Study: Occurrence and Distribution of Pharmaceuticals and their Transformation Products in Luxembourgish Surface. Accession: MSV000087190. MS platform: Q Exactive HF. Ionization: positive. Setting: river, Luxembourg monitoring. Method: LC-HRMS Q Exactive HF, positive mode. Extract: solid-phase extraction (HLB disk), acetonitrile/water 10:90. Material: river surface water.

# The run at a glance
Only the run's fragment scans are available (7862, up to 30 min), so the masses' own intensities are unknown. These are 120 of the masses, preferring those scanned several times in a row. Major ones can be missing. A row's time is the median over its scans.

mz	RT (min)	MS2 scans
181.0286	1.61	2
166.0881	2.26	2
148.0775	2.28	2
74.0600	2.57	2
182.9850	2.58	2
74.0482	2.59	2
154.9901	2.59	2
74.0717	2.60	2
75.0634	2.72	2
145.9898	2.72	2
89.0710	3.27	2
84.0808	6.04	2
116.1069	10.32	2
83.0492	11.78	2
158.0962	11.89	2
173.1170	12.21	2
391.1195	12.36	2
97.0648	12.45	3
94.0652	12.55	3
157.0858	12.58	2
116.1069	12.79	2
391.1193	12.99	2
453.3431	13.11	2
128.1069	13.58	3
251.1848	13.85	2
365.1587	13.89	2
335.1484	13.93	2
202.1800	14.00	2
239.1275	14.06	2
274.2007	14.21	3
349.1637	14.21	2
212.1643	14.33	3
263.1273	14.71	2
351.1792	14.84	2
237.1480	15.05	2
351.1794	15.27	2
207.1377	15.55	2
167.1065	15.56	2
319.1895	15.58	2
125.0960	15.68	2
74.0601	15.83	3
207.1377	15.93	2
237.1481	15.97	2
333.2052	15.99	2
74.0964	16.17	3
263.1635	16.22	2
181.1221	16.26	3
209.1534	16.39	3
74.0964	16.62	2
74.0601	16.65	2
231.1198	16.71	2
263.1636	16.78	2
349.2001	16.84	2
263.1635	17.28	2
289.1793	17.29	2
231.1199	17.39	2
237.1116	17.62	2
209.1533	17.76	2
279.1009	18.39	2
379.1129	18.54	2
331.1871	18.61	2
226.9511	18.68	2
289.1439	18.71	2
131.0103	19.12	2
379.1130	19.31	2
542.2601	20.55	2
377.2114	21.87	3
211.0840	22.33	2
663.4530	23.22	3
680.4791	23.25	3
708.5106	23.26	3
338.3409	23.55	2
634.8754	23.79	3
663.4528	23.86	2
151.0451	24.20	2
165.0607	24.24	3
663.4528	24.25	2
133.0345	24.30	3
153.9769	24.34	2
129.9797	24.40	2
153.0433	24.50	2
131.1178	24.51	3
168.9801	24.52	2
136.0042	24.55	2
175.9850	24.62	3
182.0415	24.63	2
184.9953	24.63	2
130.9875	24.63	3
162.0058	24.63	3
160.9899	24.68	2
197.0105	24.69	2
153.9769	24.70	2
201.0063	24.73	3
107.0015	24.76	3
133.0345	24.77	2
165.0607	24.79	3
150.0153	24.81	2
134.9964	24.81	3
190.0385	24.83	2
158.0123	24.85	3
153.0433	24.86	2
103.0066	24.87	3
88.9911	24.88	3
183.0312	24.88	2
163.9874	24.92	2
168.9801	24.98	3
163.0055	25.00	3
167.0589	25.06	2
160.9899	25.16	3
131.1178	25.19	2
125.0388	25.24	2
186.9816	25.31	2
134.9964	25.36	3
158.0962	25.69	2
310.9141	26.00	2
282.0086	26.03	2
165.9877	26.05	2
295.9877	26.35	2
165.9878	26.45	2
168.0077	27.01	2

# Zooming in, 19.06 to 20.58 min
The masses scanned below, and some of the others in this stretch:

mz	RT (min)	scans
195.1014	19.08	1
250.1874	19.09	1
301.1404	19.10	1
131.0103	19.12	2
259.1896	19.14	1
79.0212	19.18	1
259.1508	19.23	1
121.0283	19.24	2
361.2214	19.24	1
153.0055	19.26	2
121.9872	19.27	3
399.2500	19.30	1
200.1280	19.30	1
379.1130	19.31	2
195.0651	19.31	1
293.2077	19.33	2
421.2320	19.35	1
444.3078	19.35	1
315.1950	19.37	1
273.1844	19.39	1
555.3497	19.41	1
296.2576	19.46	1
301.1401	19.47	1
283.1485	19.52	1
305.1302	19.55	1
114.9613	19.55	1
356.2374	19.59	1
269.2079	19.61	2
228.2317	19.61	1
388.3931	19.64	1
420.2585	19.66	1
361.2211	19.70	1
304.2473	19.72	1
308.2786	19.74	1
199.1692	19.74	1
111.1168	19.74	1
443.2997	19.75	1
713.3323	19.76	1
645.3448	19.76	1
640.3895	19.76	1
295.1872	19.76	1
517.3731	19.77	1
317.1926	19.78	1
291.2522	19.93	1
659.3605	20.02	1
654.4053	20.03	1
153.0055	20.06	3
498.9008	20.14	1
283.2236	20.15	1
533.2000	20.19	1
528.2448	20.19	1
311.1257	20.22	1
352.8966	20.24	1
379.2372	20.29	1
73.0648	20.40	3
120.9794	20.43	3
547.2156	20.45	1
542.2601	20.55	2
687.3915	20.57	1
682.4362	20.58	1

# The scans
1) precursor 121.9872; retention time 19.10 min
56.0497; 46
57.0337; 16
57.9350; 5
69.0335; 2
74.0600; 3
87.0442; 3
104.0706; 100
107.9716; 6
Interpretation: Reads as inorganic or metal-containing ion. This scan alone may not settle the call.

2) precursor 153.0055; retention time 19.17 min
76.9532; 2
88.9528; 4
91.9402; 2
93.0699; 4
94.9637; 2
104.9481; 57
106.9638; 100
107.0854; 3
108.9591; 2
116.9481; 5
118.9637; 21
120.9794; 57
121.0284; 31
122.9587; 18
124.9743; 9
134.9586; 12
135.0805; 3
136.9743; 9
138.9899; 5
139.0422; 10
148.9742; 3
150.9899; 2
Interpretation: Reads as inorganic or metal-containing ion.

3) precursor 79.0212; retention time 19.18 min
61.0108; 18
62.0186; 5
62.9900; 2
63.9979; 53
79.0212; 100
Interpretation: [M+H]+ of C2H6OS: Dimethyl sulfoxide, C[S+](C)[O-].
Fragment ions:
  79.0212 C2H7OS+ precursor
  61.0108 C2H5S+
Candidates for C2H6OS [M+H]+, with the chance of each:
  Dimethyl sulfoxide, C[S+](C)[O-] 0.90
  something else 0.10

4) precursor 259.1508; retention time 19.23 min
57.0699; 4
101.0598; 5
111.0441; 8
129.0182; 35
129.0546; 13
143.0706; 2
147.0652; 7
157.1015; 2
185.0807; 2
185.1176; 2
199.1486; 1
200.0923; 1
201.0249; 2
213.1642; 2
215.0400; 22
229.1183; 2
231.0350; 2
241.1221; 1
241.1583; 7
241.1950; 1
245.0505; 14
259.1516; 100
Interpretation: Fragments with one fitting formula: 57.0699 C4H9+.

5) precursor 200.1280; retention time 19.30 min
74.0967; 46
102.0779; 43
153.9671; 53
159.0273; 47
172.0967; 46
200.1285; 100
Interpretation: Tentative composition C10H18NO3+.

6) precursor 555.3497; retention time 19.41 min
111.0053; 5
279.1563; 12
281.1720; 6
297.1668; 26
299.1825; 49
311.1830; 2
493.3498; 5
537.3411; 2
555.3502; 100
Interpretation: Tentative formulas, best first: C28H52NaO9+ 0.70. The first would be C28H52O9 as [M+Na]+. Under C28H52NaO9+: fragment formulas: 537.3411 C28H50NaO8+, 493.3498 C27H50NaO6+, 299.1825 C14H28NaO5+, 297.1668 C14H26NaO5+, 281.1720 C14H26NaO4+, 279.1563 C14H24NaO4+, 111.0053 C3H4NaO3+.

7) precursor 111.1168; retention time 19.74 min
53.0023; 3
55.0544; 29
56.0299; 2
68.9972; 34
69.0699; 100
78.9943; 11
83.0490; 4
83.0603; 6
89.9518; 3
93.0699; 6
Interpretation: Composition C8H15+; not identified further.
Fragment ions:
  69.0699 C5H9+
  55.0544 C4H7+
Candidates for C8H16O [M+H-H2O]+, with the chance of each:
  Octanal, CCCCCCCC=O 0.25
  2-Octanone, CCCCCCC(C)=O 0.07
  1-Octen-3-ol, C=CC(O)CCCCC 0.04
  something else 0.64

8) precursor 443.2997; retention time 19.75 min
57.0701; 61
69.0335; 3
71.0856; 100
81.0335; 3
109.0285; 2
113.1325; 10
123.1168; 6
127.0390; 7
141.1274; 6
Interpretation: Tentative composition C24H43O7+.
Fragment ions:
  141.1274 C9H17O+
  127.0390 C6H7O3+
  123.1168 C9H15+
  113.1325 C8H17+
  71.0856 C5H11+
  57.0701 C4H9+

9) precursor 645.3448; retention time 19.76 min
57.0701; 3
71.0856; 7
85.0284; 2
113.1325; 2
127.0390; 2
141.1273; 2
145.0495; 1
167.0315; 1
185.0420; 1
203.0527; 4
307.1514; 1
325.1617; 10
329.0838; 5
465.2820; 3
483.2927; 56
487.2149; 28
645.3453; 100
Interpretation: Likely formula C30H54O13 ([M+Na]+, ion C30H54NaO13+). Likely class: Saccharolipids.
Fragment ions:
  645.3453 C30H54NaO13+ precursor
  487.2149 C21H36NaO11+
  483.2927 C24H44NaO8+
  465.2820 C24H42NaO7+
  329.0838 C12H18NaO9+
  325.1617 C15H26NaO6+
  203.0527 C6H12NaO6+
  127.0390 C6H7O3+
  85.0284 C4H5O2+
  71.0856 C5H11+
  57.0701 C4H9+

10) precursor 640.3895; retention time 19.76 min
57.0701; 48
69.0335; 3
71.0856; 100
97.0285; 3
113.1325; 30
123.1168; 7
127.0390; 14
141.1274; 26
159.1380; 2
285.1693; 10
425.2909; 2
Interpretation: Elutes with scan 9, and the two masses fit one molecule, C30H54O13, as [M+Na]+ there and [M+NH4]+ here. The ion is then C30H58NO13+.
Fragment ions:
  285.1693 C15H25O5+
  141.1274 C9H17O+
  127.0390 C6H7O3+
  123.1168 C9H15+
  113.1325 C8H17+
  71.0856 C5H11+
  57.0701 C4H9+

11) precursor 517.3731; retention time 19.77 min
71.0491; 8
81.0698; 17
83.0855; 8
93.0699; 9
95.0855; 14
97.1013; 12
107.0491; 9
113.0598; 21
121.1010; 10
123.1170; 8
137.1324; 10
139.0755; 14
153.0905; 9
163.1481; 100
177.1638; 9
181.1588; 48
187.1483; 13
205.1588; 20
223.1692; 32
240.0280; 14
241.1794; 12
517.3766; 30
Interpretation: Composition C28H53O8+; not identified further.
Fragment ions:
  517.3766 C28H53O8+ precursor
  241.1794 C14H25O3+
  223.1692 C14H23O2+
  205.1588 C14H21O+
  187.1483 C14H19+
  181.1588 C12H21O+
  177.1638 C13H21+
  163.1481 C12H19+
  153.0905 C9H13O2+
  139.0755 C8H11O2+
  137.1324 C10H17+
  123.1170 C9H15+
  121.1010 C9H13+
  113.0598 C6H9O2+
  107.0491 C7H7O+
  97.1013 C7H13+
  95.0855 C7H11+
  93.0699 C7H9+
  83.0855 C6H11+
  81.0698 C6H9+
  71.0491 C4H7O+

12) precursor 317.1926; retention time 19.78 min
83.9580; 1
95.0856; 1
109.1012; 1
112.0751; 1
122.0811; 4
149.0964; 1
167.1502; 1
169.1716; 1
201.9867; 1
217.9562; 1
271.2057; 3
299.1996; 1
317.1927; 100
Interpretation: Fragments with one fitting formula: 149.0964 C10H13O+, 122.0811 C4H12NO3+, 109.1012 C8H13+, 95.0856 C7H11+.

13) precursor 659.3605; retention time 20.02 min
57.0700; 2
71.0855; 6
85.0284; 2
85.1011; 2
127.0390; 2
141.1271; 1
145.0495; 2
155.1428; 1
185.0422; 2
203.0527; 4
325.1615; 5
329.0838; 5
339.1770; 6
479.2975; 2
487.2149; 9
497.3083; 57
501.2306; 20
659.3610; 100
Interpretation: Likely formula C31H56O13 ([M+Na]+, ion C31H56NaO13+).
Fragment ions:
  659.3610 C31H56NaO13+ precursor
  501.2306 C22H38NaO11+
  497.3083 C25H46NaO8+
  487.2149 C21H36NaO11+
  479.2975 C25H44NaO7+
  339.1770 C16H28NaO6+
  329.0838 C12H18NaO9+
  325.1615 C15H26NaO6+
  203.0527 C6H12NaO6+
  85.0284 C4H5O2+
  71.0855 C5H11+
  57.0700 C4H9+

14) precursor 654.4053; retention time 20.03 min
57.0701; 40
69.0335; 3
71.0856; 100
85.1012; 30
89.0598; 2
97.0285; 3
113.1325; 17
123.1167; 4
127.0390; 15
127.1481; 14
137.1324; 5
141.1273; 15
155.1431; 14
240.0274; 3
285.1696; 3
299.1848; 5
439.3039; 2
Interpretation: Appears at about the same time as scan 13, and together they fit one molecule, C31H56O13, as [M+Na]+ there and [M+NH4]+ here. The ion is then C31H60NO13+.
Fragment ions:
  299.1848 C16H27O5+
  155.1431 C10H19O+
  141.1273 C9H17O+
  137.1324 C10H17+
  127.1481 C9H19+
  127.0390 C6H7O3+
  123.1167 C9H15+
  113.1325 C8H17+
  85.1012 C6H13+
  71.0856 C5H11+
  57.0701 C4H9+

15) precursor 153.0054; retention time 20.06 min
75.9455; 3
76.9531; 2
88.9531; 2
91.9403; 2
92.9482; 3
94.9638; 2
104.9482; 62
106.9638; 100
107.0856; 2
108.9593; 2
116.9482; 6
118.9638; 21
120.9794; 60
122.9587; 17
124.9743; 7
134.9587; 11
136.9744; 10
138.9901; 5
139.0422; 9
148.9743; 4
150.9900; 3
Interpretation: Reads as inorganic or metal-containing ion.

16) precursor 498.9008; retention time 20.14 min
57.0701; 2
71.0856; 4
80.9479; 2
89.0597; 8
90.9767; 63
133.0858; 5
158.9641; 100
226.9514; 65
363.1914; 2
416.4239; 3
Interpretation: Reads as salt cluster ion.

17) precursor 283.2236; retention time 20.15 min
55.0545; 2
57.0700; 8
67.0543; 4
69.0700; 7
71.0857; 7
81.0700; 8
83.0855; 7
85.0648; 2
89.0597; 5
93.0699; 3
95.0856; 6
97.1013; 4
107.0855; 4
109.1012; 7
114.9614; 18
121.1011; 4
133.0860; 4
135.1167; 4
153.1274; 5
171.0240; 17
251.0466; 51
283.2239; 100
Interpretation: Fragments with one fitting formula: 133.0860 C6H13O3+, 89.0597 C4H9O2+, 83.0855 C6H11+, 81.0700 C6H9+, 71.0857 C5H11+, 69.0700 C5H9+, 67.0543 C5H7+, 57.0700 C4H9+.

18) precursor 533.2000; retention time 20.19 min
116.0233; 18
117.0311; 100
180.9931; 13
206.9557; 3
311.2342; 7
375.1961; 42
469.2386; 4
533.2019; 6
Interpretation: Likely formula C26H38O6S2 ([M+Na]+, ion C26H38NaO6S2+).
Fragment ions:
  533.2019 C26H38NaO6S2+ precursor
  311.2342 C20H32NaO+
  180.9931 C6H6NaO3S+
  117.0311 C6H6NaO+
  116.0233 C6H5NaO+•
Candidates for C26H38O6S2 [M+Na]+, with the chance of each:
  CCCCCCCCCCCCCC(S(=O)(=O)Oc1ccccc1)S(=O)(=O)Oc1ccccc1 (in silico) 0.14
  something else 0.86

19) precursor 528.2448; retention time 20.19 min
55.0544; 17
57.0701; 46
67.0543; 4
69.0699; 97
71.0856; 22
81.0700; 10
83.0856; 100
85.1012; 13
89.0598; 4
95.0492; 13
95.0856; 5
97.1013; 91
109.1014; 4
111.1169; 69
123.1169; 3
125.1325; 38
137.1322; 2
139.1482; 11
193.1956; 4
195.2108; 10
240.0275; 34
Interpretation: Appears at about the same time as scan 18, and the two masses fit one molecule, C26H38O6S2, as [M+Na]+ there and [M+NH4]+ here. The ion is then C26H42NO6S2+.
Fragment ions:
  240.0275 C11H12O2S2+•
  195.2108 C14H27+
  193.1956 C14H25+
  139.1482 C10H19+
  125.1325 C9H17+
  111.1169 C8H15+
  109.1014 C8H13+
  97.1013 C7H13+
  95.0856 C7H11+
  95.0492 C6H7O+
  85.1012 C6H13+
  83.0856 C6H11+
  81.0700 C6H9+
  71.0856 C5H11+
  69.0699 C5H9+
  57.0701 C4H9+
  55.0544 C4H7+

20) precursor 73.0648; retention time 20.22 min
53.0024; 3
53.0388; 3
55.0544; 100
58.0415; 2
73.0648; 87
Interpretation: Likely formula C4H8O ([M+H]+, ion C4H9O+). Likely class: Organooxygen compounds.
Fragment ions:
  73.0648 C4H9O+ precursor
  55.0544 C4H7+
Candidates for C4H8O [M+H]+, with the chance of each:
  Butanone, CCC(C)=O 0.47
  2-methylpropanal, CC(C)C=O 0.11
  something else 0.42

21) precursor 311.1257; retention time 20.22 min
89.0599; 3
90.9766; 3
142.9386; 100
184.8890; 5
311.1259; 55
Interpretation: Tentative composition C17H20NaO4+. Another ion of the same compound would help confirm this. Some main peaks are unassigned, so the spectrum may be mixed.

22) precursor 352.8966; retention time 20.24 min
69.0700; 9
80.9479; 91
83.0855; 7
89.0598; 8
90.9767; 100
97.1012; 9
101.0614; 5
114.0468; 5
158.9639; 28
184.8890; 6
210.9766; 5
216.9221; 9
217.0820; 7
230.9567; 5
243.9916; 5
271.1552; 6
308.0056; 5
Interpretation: Reads as inorganic or metal-containing ion.

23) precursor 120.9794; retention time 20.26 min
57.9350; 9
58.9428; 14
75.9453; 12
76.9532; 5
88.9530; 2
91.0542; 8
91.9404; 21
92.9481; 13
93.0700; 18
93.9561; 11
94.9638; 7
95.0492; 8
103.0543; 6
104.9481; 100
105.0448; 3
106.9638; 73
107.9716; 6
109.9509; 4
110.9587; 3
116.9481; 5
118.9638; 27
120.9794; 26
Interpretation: Reads as inorganic or metal-containing ion.

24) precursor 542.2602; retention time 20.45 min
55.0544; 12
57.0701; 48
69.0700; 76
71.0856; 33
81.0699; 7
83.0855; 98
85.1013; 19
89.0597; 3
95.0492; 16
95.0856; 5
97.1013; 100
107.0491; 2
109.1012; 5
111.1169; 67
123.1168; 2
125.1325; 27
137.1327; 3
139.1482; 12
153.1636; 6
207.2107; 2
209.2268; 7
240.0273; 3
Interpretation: Likely formula C27H40O6S2 ([M+NH4]+, ion C27H44NO6S2+). Another ion of the same compound would help confirm this.
Fragment ions:
  209.2268 C15H29+
  153.1636 C11H21+
  139.1482 C10H19+
  125.1325 C9H17+
  111.1169 C8H15+
  109.1012 C8H13+
  97.1013 C7H13+
  95.0856 C7H11+
  95.0492 C6H7O+
  85.1013 C6H13+
  83.0855 C6H11+
  81.0699 C6H9+
  71.0856 C5H11+
  69.0700 C5H9+
  57.0701 C4H9+
  55.0544 C4H7+

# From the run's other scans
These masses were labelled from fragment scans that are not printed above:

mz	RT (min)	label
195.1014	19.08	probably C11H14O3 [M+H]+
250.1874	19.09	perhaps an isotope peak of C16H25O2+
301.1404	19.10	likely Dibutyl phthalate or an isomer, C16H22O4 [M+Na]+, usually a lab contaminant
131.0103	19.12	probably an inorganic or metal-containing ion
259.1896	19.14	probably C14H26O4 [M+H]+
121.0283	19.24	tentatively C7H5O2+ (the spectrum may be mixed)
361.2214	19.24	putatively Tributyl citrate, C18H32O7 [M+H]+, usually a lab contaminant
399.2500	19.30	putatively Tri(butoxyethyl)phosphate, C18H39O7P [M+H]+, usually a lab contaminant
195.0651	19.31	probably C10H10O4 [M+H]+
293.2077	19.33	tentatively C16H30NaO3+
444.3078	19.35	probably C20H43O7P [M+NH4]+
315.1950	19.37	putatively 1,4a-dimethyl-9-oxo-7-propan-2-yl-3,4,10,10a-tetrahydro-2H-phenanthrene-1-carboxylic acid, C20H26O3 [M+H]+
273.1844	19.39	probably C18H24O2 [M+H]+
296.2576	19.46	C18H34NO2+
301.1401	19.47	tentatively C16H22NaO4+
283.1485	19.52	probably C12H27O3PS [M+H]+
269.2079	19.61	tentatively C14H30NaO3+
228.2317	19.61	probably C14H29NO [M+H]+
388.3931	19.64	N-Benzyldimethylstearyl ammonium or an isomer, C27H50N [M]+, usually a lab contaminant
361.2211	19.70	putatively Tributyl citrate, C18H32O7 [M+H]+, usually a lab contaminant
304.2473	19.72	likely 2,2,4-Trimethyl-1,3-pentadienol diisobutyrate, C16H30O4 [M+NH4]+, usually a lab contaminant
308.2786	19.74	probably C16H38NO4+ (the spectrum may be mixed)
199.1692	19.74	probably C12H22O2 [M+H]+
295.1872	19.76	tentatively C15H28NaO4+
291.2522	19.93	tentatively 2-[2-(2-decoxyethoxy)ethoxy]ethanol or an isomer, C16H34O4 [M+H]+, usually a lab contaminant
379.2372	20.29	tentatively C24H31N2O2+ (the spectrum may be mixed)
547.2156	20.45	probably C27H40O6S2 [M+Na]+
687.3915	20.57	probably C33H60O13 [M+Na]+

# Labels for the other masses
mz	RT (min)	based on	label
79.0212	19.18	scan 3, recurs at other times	Dimethyl sulfoxide, C2H6OS [M+H]+, usually a lab contaminant (perhaps background, or a peak's tail)
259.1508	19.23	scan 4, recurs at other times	unassigned (perhaps background, or a peak's tail)
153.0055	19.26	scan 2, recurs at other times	probably an inorganic or metal-containing ion (perhaps background, or a peak's tail)
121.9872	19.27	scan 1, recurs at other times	probably an inorganic or metal-containing ion (perhaps background, or a peak's tail)
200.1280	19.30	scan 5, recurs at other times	tentatively C10H18NO3+ (perhaps background, or a peak's tail)
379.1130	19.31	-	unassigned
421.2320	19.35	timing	probably [M+Na]+ of the molecule that gives 399.2500 (putatively Tri(butoxyethyl)phosphate), usually a lab contaminant
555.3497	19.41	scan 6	unassigned
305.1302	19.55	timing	probably [M+Na]+ of the molecule that gives 283.1485 (C12H27O3PS)
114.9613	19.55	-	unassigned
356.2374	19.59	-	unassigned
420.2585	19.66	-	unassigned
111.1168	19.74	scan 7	C8H15+
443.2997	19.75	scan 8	tentatively C24H43O7+
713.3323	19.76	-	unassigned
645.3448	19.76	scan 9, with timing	probably [M+Na]+ of the molecule that gives 640.3895 (C30H54O13)
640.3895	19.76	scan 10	probably C30H54O13 [M+NH4]+
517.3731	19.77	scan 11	C28H53O8+
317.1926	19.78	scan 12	unassigned
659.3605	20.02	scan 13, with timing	probably [M+Na]+ of the molecule that gives 654.4053 (C31H56O13)
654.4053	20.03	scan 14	probably C31H56O13 [M+NH4]+
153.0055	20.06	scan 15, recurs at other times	probably an inorganic or metal-containing ion (perhaps background, or a peak's tail)
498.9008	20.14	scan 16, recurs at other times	probably a salt cluster ion (perhaps background, or a peak's tail)
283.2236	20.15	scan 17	unassigned
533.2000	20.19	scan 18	probably C26H38O6S2 [M+Na]+
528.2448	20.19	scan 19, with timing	probably [M+NH4]+ of the molecule that gives 533.2000 (C26H38O6S2)
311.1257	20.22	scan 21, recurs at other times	tentatively C17H20NaO4+ (the spectrum may be mixed) (perhaps background, or a peak's tail)
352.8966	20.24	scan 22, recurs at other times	probably an inorganic or metal-containing ion (perhaps background, or a peak's tail)
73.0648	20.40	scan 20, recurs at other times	probably C4H8O [M+H]+ (perhaps background, or a peak's tail)
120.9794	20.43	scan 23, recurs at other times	probably an inorganic or metal-containing ion (perhaps background, or a peak's tail)
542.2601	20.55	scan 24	probably C27H40O6S2 [M+NH4]+
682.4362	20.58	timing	probably [M+NH4]+ of the molecule that gives 687.3915 (C33H60O13)

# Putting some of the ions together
- At 19.30 min, 2 masses probably come from one molecule, putatively Tri(butoxyethyl)phosphate (C18H39O7P), usually a lab contaminant: 399.2500 [M+H]+ and 421.2320 [M+Na]+.
- At 19.52 min, 2 masses probably come from one molecule, C12H27O3PS: 283.1485 [M+H]+ and 305.1302 [M+Na]+.
- At 19.76 min, 2 masses probably come from one molecule, C30H54O13: 640.3895 [M+NH4]+ and 645.3448 [M+Na]+.
- At 20.03 min, 2 masses probably come from one molecule, C31H56O13: 654.4053 [M+NH4]+ and 659.3605 [M+Na]+.
- At 20.19 min, 2 masses probably come from one molecule, C26H38O6S2: 533.2000 [M+Na]+ and 528.2448 [M+NH4]+.
- At 20.57 min, 2 masses probably come from one molecule, C33H60O13: 687.3915 [M+Na]+ and 682.4362 [M+NH4]+.